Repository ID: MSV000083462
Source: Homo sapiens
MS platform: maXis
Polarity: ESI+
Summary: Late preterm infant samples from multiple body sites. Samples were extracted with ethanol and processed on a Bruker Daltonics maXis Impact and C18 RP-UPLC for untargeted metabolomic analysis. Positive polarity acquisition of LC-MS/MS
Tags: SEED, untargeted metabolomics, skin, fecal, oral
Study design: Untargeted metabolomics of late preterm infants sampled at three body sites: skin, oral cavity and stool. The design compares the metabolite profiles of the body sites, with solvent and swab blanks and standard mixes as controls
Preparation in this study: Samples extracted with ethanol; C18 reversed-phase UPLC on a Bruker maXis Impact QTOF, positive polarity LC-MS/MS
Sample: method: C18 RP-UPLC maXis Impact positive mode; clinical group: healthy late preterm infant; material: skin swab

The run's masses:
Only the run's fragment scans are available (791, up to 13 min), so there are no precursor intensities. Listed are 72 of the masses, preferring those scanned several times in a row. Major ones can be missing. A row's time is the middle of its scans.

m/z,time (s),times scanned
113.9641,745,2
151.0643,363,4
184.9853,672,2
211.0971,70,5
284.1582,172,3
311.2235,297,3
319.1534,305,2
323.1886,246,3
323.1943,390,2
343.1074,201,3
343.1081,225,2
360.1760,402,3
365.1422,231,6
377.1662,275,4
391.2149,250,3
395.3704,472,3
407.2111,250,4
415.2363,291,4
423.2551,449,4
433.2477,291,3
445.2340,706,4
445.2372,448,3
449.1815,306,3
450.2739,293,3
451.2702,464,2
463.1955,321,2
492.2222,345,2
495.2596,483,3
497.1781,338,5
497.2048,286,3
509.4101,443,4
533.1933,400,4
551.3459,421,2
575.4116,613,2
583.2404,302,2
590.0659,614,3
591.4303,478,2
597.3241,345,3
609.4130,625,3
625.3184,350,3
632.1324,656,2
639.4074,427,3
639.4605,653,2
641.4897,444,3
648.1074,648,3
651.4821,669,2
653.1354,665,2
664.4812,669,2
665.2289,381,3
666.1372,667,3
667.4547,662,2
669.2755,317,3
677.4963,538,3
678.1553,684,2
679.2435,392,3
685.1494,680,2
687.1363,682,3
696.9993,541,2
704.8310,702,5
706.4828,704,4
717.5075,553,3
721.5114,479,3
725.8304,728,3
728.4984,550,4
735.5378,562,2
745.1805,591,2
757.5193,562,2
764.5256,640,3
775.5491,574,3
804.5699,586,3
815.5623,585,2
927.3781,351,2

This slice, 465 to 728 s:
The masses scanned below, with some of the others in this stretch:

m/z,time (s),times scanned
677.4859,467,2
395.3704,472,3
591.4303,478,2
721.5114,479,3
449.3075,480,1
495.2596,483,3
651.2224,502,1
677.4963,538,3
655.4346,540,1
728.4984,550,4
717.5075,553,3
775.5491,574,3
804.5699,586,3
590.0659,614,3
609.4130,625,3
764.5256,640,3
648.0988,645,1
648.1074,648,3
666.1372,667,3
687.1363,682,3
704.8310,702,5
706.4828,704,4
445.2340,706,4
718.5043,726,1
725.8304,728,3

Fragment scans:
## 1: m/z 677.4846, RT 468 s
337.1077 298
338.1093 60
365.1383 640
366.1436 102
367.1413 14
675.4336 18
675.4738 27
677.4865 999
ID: Best ion formula, uncertain: C34H70NaO11+. Another ion of the same compound would help confirm this.

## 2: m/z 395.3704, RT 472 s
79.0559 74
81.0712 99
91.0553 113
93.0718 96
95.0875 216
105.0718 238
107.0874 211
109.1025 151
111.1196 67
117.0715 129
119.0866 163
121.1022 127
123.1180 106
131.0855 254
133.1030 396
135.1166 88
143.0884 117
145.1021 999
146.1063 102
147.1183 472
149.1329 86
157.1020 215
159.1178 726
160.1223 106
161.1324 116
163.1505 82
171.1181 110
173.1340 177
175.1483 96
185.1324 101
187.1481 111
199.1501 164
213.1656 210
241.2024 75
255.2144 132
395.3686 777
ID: C29H47+; most likely C29H50O2 as [M+H-2H2O]+. No structure assigned. Estimated probability 0.90. Likely class: Steroids and steroid derivatives.
Annotated peaks: 395.3686: C29H47+ (precursor); 213.1656: C16H21+; 199.1501: C15H19+; 187.1481: C14H19+; 185.1324: C14H17+; 175.1483: C13H19+; 173.1340: C13H17+; 171.1181: C13H15+; 161.1324: C12H17+; 159.1178: C12H15+; 157.1020: C12H13+; 149.1329: C11H17+; 147.1183: C11H15+; 145.1021: C11H13+; 135.1166: C10H15+; 133.1030: C10H13+; 131.0855: C10H11+; 123.1180: C9H15+; 121.1022: C9H13+; 119.0866: C9H11+; 117.0715: C9H9+; 109.1025: C8H13+; 107.0874: C8H11+; 105.0718: C8H9+; 95.0875: C7H11+; 93.0718: C7H9+; 91.0553: C7H7+; 81.0712: C6H9+; 79.0559: C6H7+

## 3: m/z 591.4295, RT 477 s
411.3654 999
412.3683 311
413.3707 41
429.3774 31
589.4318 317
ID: C35H59O7+; most likely C35H58O7 as [M+H]+. No structure assigned. A better scan would help confirm this. Estimated probability 0.86.
Annotated peaks: 411.3654: C29H47O+
Structure candidates for C35H58O7 [M+H]+, most likely first: CCC(CCC(C)C1CCC2C3C(=O)C=C4CC(OC5OC(CO)C(O)C(O)C5O)CCC4(C)C3CCC12C)C(C)C, p=38%; not listed, p=62%

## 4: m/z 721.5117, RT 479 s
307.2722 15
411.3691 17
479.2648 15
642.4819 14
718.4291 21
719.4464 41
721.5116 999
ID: Best ion formula, uncertain: C36H74NaO12+. Another ion of the same compound would help confirm this.

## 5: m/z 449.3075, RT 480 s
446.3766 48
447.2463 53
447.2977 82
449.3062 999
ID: Best ion formula, uncertain: C28H42NaO3+. Another ion of the same compound would help confirm this.

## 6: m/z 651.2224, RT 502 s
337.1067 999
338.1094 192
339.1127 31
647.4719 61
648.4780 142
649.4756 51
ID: Best ion formula, uncertain: C36H36NaO10+. Estimated probability 0.86.

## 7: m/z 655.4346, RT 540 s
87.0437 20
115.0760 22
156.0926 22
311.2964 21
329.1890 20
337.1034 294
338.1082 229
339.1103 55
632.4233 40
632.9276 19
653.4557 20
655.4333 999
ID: Fragments with one fitting formula: 87.0437 C4H7O2+. Tentative formulas, best first: C36H64O8P+ 0.15. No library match.

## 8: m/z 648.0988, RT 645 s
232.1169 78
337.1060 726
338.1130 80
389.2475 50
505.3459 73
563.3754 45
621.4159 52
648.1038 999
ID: Tentative formulas, best first: C31H22NO15+ 0.15. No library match.

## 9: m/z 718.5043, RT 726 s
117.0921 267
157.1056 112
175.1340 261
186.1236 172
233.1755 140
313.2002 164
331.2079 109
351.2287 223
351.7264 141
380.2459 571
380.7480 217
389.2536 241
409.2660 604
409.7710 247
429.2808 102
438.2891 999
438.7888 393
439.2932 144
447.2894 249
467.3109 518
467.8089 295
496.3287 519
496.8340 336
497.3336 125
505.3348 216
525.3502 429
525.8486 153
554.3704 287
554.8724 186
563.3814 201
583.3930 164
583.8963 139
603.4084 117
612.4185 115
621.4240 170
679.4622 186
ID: Tentative formulas, best first: C38H73NO9P+ 0.15. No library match.

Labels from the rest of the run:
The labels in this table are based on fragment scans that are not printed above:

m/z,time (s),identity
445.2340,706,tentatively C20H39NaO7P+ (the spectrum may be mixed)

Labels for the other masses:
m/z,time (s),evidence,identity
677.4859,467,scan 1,tentatively C34H70NaO11+
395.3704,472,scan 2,probably C29H50O2 [M+H-2H2O]+
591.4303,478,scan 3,probably C35H58O7 [M+H]+
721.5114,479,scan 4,tentatively C36H74NaO12+
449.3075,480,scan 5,tentatively C28H42NaO3+
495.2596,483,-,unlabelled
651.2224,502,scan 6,tentatively C36H36NaO10+
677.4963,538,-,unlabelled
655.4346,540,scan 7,unlabelled
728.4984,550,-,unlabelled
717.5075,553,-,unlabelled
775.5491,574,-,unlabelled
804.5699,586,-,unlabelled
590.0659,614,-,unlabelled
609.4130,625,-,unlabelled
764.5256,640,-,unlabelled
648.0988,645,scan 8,unlabelled
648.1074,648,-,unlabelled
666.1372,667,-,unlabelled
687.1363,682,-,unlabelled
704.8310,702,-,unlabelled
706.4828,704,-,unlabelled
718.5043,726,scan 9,unlabelled
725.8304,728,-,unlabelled